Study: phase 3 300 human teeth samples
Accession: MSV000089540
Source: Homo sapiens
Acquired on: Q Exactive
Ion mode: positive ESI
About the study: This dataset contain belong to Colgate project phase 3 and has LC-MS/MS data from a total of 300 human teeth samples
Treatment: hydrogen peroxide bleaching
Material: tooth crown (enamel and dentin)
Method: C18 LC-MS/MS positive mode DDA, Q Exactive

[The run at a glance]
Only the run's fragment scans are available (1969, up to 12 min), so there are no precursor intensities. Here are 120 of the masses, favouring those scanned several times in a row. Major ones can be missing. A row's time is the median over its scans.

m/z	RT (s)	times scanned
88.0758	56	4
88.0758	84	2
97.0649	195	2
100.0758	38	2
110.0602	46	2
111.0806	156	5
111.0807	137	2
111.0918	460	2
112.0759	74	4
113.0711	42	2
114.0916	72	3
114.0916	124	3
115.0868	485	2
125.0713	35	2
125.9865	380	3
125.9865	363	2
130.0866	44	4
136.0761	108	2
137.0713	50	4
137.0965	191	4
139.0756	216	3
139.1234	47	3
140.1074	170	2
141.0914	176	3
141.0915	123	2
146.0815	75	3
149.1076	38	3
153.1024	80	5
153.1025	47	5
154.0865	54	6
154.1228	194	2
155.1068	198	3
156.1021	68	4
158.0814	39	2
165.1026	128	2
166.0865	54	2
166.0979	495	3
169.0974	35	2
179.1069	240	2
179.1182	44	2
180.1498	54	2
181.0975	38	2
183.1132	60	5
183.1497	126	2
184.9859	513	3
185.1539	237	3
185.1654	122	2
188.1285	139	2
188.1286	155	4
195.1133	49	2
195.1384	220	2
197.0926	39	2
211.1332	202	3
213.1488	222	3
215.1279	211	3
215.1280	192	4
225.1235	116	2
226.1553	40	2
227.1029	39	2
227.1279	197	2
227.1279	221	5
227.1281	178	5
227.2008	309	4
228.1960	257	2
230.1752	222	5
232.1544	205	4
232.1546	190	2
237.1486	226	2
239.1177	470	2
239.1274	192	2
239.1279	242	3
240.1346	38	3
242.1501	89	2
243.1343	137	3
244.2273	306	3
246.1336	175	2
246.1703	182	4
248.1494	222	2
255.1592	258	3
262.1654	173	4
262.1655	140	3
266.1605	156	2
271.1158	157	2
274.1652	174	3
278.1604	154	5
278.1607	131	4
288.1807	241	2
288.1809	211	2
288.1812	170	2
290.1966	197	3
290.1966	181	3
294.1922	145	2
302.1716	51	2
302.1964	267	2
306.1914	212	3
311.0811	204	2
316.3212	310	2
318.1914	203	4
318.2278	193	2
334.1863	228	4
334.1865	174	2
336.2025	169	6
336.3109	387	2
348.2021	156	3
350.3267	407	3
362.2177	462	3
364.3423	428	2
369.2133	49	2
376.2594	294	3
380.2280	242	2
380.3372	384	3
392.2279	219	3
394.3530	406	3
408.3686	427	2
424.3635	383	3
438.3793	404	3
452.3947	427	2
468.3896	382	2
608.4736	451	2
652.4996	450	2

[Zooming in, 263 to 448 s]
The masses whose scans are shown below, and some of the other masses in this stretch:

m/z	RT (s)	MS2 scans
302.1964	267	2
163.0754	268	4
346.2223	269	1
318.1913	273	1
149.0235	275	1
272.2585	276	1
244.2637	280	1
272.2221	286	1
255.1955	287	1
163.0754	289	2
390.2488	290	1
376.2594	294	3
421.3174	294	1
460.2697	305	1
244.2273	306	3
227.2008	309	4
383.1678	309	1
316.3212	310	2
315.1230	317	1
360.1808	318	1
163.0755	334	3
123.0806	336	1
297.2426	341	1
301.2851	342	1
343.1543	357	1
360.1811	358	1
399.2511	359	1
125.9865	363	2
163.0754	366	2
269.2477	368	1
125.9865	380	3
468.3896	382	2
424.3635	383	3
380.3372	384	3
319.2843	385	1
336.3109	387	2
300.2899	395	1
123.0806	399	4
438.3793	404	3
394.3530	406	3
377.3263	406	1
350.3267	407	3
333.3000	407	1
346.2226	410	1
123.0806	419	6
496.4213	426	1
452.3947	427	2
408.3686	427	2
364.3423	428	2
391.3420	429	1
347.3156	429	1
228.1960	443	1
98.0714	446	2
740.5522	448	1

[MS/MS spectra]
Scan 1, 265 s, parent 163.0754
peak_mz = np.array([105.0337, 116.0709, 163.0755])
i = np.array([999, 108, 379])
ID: Ion formula C10H11O2+; adduct and structure open.
Annotated peaks: 105.0337: C7H5O+ | 163.0755: C10H11O2+ (precursor)
Ranked candidates for C10H10O2 [M+H]+: Benzoylacetone, CC(=O)CC(=O)c1ccccc1 (0.48) | Allyl benzoate, C=CCOC(=O)c1ccccc1 (0.10) | something else (0.42)

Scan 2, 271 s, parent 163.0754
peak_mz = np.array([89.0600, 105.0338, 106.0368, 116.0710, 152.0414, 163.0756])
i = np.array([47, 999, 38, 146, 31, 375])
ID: Ion formula C10H11O2+; adduct and structure open.
Annotated peaks: 105.0338: C7H5O+ | 163.0756: C10H11O2+ (precursor)
Ranked candidates for C10H10O2 [M+H]+: Benzoylacetone, CC(=O)CC(=O)c1ccccc1 (0.48) | Allyl benzoate, C=CCOC(=O)c1ccccc1 (0.10) | something else (0.42)

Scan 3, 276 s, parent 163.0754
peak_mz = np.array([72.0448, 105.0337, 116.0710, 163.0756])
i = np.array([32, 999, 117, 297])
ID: Ion formula C10H11O2+; adduct and structure open.
Annotated peaks: 105.0337: C7H5O+ | 163.0756: C10H11O2+ (precursor)
Ranked candidates for C10H10O2 [M+H]+: Benzoylacetone, CC(=O)CC(=O)c1ccccc1 (0.48) | Allyl benzoate, C=CCOC(=O)c1ccccc1 (0.10) | something else (0.42)

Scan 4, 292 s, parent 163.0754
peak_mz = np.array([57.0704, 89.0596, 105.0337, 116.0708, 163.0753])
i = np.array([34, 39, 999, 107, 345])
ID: Ion formula C10H11O2+; adduct and structure open.
Annotated peaks: 105.0337: C7H5O+ | 163.0753: C10H11O2+ (precursor)
Ranked candidates for C10H10O2 [M+H]+: Benzoylacetone, CC(=O)CC(=O)c1ccccc1 (0.48) | Allyl benzoate, C=CCOC(=O)c1ccccc1 (0.10) | something else (0.42)

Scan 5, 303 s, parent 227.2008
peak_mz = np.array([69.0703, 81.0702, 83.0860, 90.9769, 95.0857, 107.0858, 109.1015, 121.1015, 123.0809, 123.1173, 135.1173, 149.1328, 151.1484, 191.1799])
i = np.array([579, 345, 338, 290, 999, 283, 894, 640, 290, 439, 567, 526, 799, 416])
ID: Ion formula C14H27O2+; adduct and structure open.
Annotated peaks: 69.0703: C5H9+ | 81.0702: C6H9+ | 83.0860: C6H11+ | 95.0857: C7H11+ | 107.0858: C8H11+ | 109.1015: C8H13+ | 121.1015: C9H13+ | 123.0809: C8H11O+ | 123.1173: C9H15+ | 149.1328: C11H17+ | 151.1484: C11H19+ | 191.1799: C14H23+

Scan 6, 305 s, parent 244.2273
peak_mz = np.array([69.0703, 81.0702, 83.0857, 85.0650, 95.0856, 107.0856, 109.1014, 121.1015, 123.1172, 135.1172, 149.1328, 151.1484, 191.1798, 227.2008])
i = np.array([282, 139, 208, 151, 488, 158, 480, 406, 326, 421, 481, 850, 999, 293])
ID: Ion formula C14H30NO2+; adduct and structure open.
Annotated peaks: 69.0703: C5H9+ | 81.0702: C6H9+ | 83.0857: C6H11+ | 85.0650: C5H9O+ | 95.0856: C7H11+ | 107.0856: C8H11+ | 109.1014: C8H13+ | 121.1015: C9H13+ | 123.1172: C9H15+ | 149.1328: C11H17+ | 151.1484: C11H19+ | 191.1798: C14H23+ | 227.2008: C14H27O2+

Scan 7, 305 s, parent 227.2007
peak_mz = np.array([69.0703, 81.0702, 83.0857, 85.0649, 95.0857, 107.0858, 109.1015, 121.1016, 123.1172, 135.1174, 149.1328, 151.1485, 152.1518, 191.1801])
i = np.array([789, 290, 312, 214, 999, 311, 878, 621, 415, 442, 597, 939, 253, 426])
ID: Likely formula C14H26O2 ([M+H]+, ion C14H27O2+).
Annotated peaks: 69.0703: C5H9+ | 81.0702: C6H9+ | 83.0857: C6H11+ | 85.0649: C5H9O+ | 95.0857: C7H11+ | 107.0858: C8H11+ | 109.1015: C8H13+ | 121.1016: C9H13+ | 123.1172: C9H15+ | 149.1328: C11H17+ | 151.1485: C11H19+ | 191.1801: C14H23+

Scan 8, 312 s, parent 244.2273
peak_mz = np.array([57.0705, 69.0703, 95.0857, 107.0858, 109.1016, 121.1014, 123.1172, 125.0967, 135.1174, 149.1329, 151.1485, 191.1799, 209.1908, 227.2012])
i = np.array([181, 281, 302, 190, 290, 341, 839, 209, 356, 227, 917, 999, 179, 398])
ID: Elutes with scan 7, and the two masses fit one molecule, C14H26O2, as [M+H]+ there and [M+NH4]+ here. That would make the ion C14H30NO2+.
Annotated peaks: 57.0705: C4H9+ | 69.0703: C5H9+ | 95.0857: C7H11+ | 107.0858: C8H11+ | 109.1016: C8H13+ | 121.1014: C9H13+ | 123.1172: C9H15+ | 125.0967: C8H13O+ | 149.1329: C11H17+ | 151.1485: C11H19+ | 191.1799: C14H23+ | 209.1908: C14H25O+ | 227.2012: C14H27O2+

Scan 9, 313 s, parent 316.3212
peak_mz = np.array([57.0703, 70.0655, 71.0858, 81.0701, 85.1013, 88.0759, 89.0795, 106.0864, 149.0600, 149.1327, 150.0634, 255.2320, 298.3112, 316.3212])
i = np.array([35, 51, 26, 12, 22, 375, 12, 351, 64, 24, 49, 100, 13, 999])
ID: Ion formula C19H42NO2+; adduct and structure open.
Annotated peaks: 57.0703: C4H9+ | 71.0858: C5H11+ | 85.1013: C6H13+ | 149.1327: C11H17+ | 316.3212: C19H42NO2+ (precursor)

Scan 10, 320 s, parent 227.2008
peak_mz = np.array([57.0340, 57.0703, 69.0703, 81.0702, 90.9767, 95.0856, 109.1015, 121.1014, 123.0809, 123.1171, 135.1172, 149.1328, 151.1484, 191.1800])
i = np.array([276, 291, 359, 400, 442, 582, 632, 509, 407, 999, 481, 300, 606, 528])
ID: Likely formula C14H26O2 ([M+H]+, ion C14H27O2+).
Annotated peaks: 57.0340: C3H5O+ | 57.0703: C4H9+ | 69.0703: C5H9+ | 81.0702: C6H9+ | 95.0856: C7H11+ | 109.1015: C8H13+ | 121.1014: C9H13+ | 123.0809: C8H11O+ | 123.1171: C9H15+ | 149.1328: C11H17+ | 151.1484: C11H19+ | 191.1800: C14H23+

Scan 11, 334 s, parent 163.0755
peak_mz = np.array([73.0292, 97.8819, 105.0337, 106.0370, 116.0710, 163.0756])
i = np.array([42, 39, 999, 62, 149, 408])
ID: Ion formula C10H11O2+; adduct and structure open.
Annotated peaks: 73.0292: C3H5O2+ | 105.0337: C7H5O+ | 163.0756: C10H11O2+ (precursor)
Ranked candidates for C10H10O2 [M+H]+: Benzoylacetone, CC(=O)CC(=O)c1ccccc1 (0.48) | Allyl benzoate, C=CCOC(=O)c1ccccc1 (0.10) | something else (0.42)

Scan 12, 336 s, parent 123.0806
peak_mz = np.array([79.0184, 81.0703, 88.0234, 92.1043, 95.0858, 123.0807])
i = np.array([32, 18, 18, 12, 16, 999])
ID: Likely formula C8H10O ([M+H]+, ion C8H11O+).
Annotated peaks: 79.0184: C5H3O+ | 81.0703: C6H9+ | 95.0858: C7H11+ | 123.0807: C8H11O+ (precursor)
Ranked candidates for C8H10O [M+H]+: 4-Methylbenzyl alcohol, Cc1ccc(CO)cc1 (0.25) | something else (0.75)

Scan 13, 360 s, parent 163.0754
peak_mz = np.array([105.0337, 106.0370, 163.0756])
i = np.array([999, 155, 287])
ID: Ion formula C10H11O2+; adduct and structure open. May be an in-source fragment.
Annotated peaks: 105.0337: C7H5O+ | 163.0756: C10H11O2+ (precursor)

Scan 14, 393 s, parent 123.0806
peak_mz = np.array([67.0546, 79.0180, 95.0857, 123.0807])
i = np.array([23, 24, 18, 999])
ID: Likely formula C8H10O ([M+H]+, ion C8H11O+).
Annotated peaks: 67.0546: C5H7+ | 79.0180: C5H3O+ | 95.0857: C7H11+ | 123.0807: C8H11O+ (precursor)
Ranked candidates for C8H10O [M+H]+: 2-Phenylethanol, OCCc1ccccc1 (0.32) | 4-Methylbenzyl alcohol, Cc1ccc(CO)cc1 (0.14) | 2-Methylbenzyl alcohol, Cc1ccccc1CO (0.06) | something else (0.48)

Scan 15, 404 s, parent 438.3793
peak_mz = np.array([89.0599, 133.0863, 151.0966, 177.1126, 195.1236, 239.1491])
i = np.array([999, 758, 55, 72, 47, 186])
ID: Likely formula C23H48O6 ([M+NH4]+, ion C23H52NO6+). Likely class: Organooxygen compounds.
Annotated peaks: 151.0966: C6H15O4+ | 195.1236: C8H19O5+ | 239.1491: C10H23O6+
Ranked candidates for C23H48O6 [M+NH4]+: 2-[2-[2-[2-(2-tridecoxyethoxy)ethoxy]ethoxy]ethoxy]ethanol, CCCCCCCCCCCCCOCCOCCOCCOCCOCCO (0.13) | CCCCCCCCCCCC(C)OCCOCCOCCOCCOCCO (in silico) (0.08) | CCCCCCCC(CCCCC)OCCOCCOCCOCCOCCO (0.03) | something else (0.76)

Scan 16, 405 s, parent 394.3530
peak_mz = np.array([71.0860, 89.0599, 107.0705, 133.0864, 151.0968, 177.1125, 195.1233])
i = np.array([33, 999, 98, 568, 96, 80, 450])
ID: Likely formula C21H44O5 ([M+NH4]+, ion C21H48NO5+). Likely class: Organooxygen compounds.
Annotated peaks: 107.0705: C4H11O3+ | 151.0968: C6H15O4+ | 195.1233: C8H19O5+
Ranked candidates for C21H44O5 [M+NH4]+: 2-[2-[2-(2-tridecoxyethoxy)ethoxy]ethoxy]ethanol, CCCCCCCCCCCCCOCCOCCOCCOCCO (0.13) | 2-[2-[2-(2-tridecan-7-yloxyethoxy)ethoxy]ethoxy]ethanol, CCCCCCC(CCCCCC)OCCOCCOCCOCCO (0.06) | CCCCCCCCCCCC(C)OCCOCCOCCOCCO (in silico) (0.04) | something else (0.77)

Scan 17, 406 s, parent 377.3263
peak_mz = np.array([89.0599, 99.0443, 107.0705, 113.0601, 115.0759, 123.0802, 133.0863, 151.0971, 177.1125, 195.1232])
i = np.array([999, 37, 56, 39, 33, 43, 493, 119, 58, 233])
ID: Elutes with scan 16, and together they fit one molecule, C21H44O5, as [M+NH4]+ there and [M+H]+ here. [M+H]+ of C21H44O5; a weak lead is 2-[2-[2-(2-tridecoxyethoxy)ethoxy]ethoxy]ethanol, CCCCCCCCCCCCCOCCOCCOCCOCCO or something close to it. Likely class: Organooxygen compounds.
Annotated peaks: 107.0705: C4H11O3+ | 123.0802: C8H11O+ | 151.0971: C6H15O4+ | 195.1232: C8H19O5+
Ranked candidates for C21H44O5 [M+H]+: 2-[2-[2-(2-tridecoxyethoxy)ethoxy]ethoxy]ethanol, CCCCCCCCCCCCCOCCOCCOCCOCCO (0.42) | something else (0.58)

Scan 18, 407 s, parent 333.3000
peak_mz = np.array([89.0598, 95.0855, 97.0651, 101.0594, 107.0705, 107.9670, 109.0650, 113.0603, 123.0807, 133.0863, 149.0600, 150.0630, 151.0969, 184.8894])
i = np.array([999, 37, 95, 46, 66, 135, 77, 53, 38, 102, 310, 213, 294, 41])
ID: [M+H]+ of C19H40O4; a weak lead is 2-[2-(2-tridecoxyethoxy)ethoxy]ethanol, CCCCCCCCCCCCCOCCOCCOCCO or something close to it. Likely class: Organooxygen compounds.
Annotated peaks: 97.0651: C6H9O+ | 101.0594: C5H9O2+ | 107.0705: C4H11O3+ | 109.0650: C7H9O+ | 113.0603: C6H9O2+ | 151.0969: C6H15O4+

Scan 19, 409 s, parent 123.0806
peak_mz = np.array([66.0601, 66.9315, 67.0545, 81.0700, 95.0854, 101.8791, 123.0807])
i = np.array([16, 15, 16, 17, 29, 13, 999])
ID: Ion formula C8H11O+; adduct and structure open. May be an in-source fragment.
Annotated peaks: 67.0545: C5H7+ | 81.0700: C6H9+ | 95.0854: C7H11+ | 123.0807: C8H11O+ (precursor)

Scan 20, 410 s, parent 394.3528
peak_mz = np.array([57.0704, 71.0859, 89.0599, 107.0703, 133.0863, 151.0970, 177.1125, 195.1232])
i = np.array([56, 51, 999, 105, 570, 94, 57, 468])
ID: Comes out with scan 17, and together they fit one molecule, C21H44O5, as [M+H]+ there and [M+NH4]+ here. That would make the ion C21H48NO5+.
Annotated peaks: 57.0704: C4H9+ | 71.0859: C5H11+ | 107.0703: C4H11O3+ | 151.0970: C6H15O4+ | 195.1232: C8H19O5+
Ranked candidates for C21H44O5 [M+NH4]+: 2-[2-[2-(2-tridecoxyethoxy)ethoxy]ethoxy]ethanol, CCCCCCCCCCCCCOCCOCCOCCOCCO (0.13) | 2-[2-[2-(2-tridecan-7-yloxyethoxy)ethoxy]ethoxy]ethanol, CCCCCCC(CCCCCC)OCCOCCOCCOCCO (0.06) | CCCCCCCCCCCC(C)OCCOCCOCCOCCO (in silico) (0.04) | something else (0.77)

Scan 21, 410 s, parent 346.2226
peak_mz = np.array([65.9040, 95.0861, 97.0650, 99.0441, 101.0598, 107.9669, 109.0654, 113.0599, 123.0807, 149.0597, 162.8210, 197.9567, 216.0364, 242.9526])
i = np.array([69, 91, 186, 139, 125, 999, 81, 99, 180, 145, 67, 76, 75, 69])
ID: Ion formula probably C17H32NO6+. This scan alone may not settle the call. Much of the strong signal is not assigned to this ion.

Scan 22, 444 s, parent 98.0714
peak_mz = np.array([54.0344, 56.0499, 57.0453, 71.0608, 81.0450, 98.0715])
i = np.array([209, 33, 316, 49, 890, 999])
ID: Ion formula C4H8N3+; adduct and structure open.
Annotated peaks: 54.0344: C3H4N+ | 57.0453: C2H5N2+ | 71.0608: C3H7N2+ | 81.0450: C4H5N2+ | 98.0715: C4H8N3+ (precursor)

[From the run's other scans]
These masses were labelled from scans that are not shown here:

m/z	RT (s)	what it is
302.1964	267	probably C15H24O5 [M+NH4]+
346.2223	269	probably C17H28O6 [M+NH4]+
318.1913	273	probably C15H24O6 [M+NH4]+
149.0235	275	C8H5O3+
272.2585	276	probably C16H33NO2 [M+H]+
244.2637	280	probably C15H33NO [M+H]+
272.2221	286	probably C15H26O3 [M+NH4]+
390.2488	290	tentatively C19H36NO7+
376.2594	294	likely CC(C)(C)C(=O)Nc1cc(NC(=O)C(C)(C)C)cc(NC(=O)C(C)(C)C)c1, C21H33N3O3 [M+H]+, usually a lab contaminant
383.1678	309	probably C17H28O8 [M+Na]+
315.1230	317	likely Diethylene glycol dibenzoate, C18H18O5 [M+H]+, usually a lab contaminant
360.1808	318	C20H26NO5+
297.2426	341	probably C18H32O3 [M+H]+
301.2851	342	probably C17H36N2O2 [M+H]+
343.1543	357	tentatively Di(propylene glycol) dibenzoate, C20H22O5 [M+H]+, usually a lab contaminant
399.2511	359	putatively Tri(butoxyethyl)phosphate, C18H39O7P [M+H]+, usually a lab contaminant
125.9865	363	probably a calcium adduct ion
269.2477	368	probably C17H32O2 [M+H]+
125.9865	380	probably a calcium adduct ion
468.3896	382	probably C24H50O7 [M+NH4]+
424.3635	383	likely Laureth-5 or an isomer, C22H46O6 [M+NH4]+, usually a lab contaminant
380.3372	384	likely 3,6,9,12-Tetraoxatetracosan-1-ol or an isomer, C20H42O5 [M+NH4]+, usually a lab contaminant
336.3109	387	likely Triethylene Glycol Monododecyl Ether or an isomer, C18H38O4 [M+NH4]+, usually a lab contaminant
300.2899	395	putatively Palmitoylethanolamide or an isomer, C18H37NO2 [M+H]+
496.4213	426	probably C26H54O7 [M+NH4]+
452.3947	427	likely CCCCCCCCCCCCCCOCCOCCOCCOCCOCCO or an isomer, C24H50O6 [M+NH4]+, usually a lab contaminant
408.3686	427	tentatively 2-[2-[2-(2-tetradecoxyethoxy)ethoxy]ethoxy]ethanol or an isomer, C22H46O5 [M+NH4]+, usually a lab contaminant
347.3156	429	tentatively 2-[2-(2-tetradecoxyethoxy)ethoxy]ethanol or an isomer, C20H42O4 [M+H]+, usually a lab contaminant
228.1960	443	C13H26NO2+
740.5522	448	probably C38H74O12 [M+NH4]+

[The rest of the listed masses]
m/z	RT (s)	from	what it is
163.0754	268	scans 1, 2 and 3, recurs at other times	C10H11O2+ (perhaps background, or a peak's tail)
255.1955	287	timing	probably [M+H]+ of the molecule that gives 272.2221 (C15H26O3)
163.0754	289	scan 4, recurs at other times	C10H11O2+ (perhaps background, or a peak's tail)
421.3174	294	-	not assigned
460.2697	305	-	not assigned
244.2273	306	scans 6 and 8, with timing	probably [M+NH4]+ of the molecule that gives 227.2008 (C14H26O2)
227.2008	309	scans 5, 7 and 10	probably C14H26O2 [M+H]+
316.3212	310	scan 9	C19H42NO2+
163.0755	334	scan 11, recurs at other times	C10H11O2+ (perhaps background, or a peak's tail)
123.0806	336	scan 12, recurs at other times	probably C8H10O [M+H]+ (perhaps background, or a peak's tail)
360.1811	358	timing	probably [M+NH4]+ of the molecule that gives 343.1543 (tentatively Di(propylene glycol) dibenzoate), usually a lab contaminant
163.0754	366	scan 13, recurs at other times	C10H11O2+ (perhaps background, or a peak's tail)
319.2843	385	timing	probably [M+H]+ of the molecule that gives 336.3109 (likely Triethylene Glycol Monododecyl Ether or an isomer), usually a lab contaminant
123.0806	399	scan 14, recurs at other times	probably C8H10O [M+H]+ (perhaps background, or a peak's tail)
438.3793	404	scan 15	probably C23H48O6 [M+NH4]+
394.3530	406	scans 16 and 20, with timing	probably [M+NH4]+ of the molecule that gives 377.3263 (C21H44O5), usually a lab contaminant
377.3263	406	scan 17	tentatively 2-[2-[2-(2-tridecoxyethoxy)ethoxy]ethoxy]ethanol or an isomer, C21H44O5 [M+H]+, usually a lab contaminant
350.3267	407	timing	probably [M+NH4]+ of the molecule that gives 333.3000 (tentatively 2-[2-(2-tridecoxyethoxy)ethoxy]ethanol or an isomer), usually a lab contaminant
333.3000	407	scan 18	tentatively 2-[2-(2-tridecoxyethoxy)ethoxy]ethanol or an isomer, C19H40O4 [M+H]+, usually a lab contaminant
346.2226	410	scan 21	tentatively C17H32NO6+ (the spectrum may be mixed)
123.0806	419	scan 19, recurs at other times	C8H11O+ (perhaps background, or a peak's tail)
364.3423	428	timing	probably [M+NH4]+ of the molecule that gives 347.3156 (tentatively 2-[2-(2-tetradecoxyethoxy)ethoxy]ethanol or an isomer), usually a lab contaminant
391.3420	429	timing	probably [M+H]+ of the molecule that gives 408.3686 (C22H46O5), usually a lab contaminant
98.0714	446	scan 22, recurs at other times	C4H8N3+ (perhaps background, or a peak's tail)

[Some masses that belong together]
- At 286 s, 2 masses probably come from one molecule, C15H26O3: 272.2221 [M+NH4]+ and 255.1955 [M+H]+.
- At 309 s, 2 masses probably come from one molecule, C14H26O2: 227.2008 [M+H]+ and 244.2273 [M+NH4]+.
- At 357 s, 2 masses probably come from one molecule, tentatively Di(propylene glycol) dibenzoate (C20H22O5), usually a lab contaminant: 343.1543 [M+H]+ and 360.1811 [M+NH4]+.
- At 387 s, 2 masses probably come from one molecule, likely Triethylene Glycol Monododecyl Ether or an isomer (C18H38O4), usually a lab contaminant: 336.3109 [M+NH4]+ and 319.2843 [M+H]+.
- At 406 s, 2 masses probably come from one molecule, tentatively 2-[2-[2-(2-tridecoxyethoxy)ethoxy]ethoxy]ethanol or an isomer (C21H44O5), usually a lab contaminant: 377.3263 [M+H]+ and 394.3530 [M+NH4]+.
- At 407 s, 2 masses probably come from one molecule, tentatively 2-[2-(2-tridecoxyethoxy)ethoxy]ethanol or an isomer (C19H40O4), usually a lab contaminant: 333.3000 [M+H]+ and 350.3267 [M+NH4]+.
- At 427 s, 2 masses probably come from one molecule, tentatively 2-[2-[2-(2-tetradecoxyethoxy)ethoxy]ethoxy]ethanol or an isomer (C22H46O5), usually a lab contaminant: 408.3686 [M+NH4]+ and 391.3420 [M+H]+.
- At 429 s, 2 masses probably come from one molecule, tentatively 2-[2-(2-tetradecoxyethoxy)ethoxy]ethanol or an isomer (C20H42O4), usually a lab contaminant: 347.3156 [M+H]+ and 364.3423 [M+NH4]+.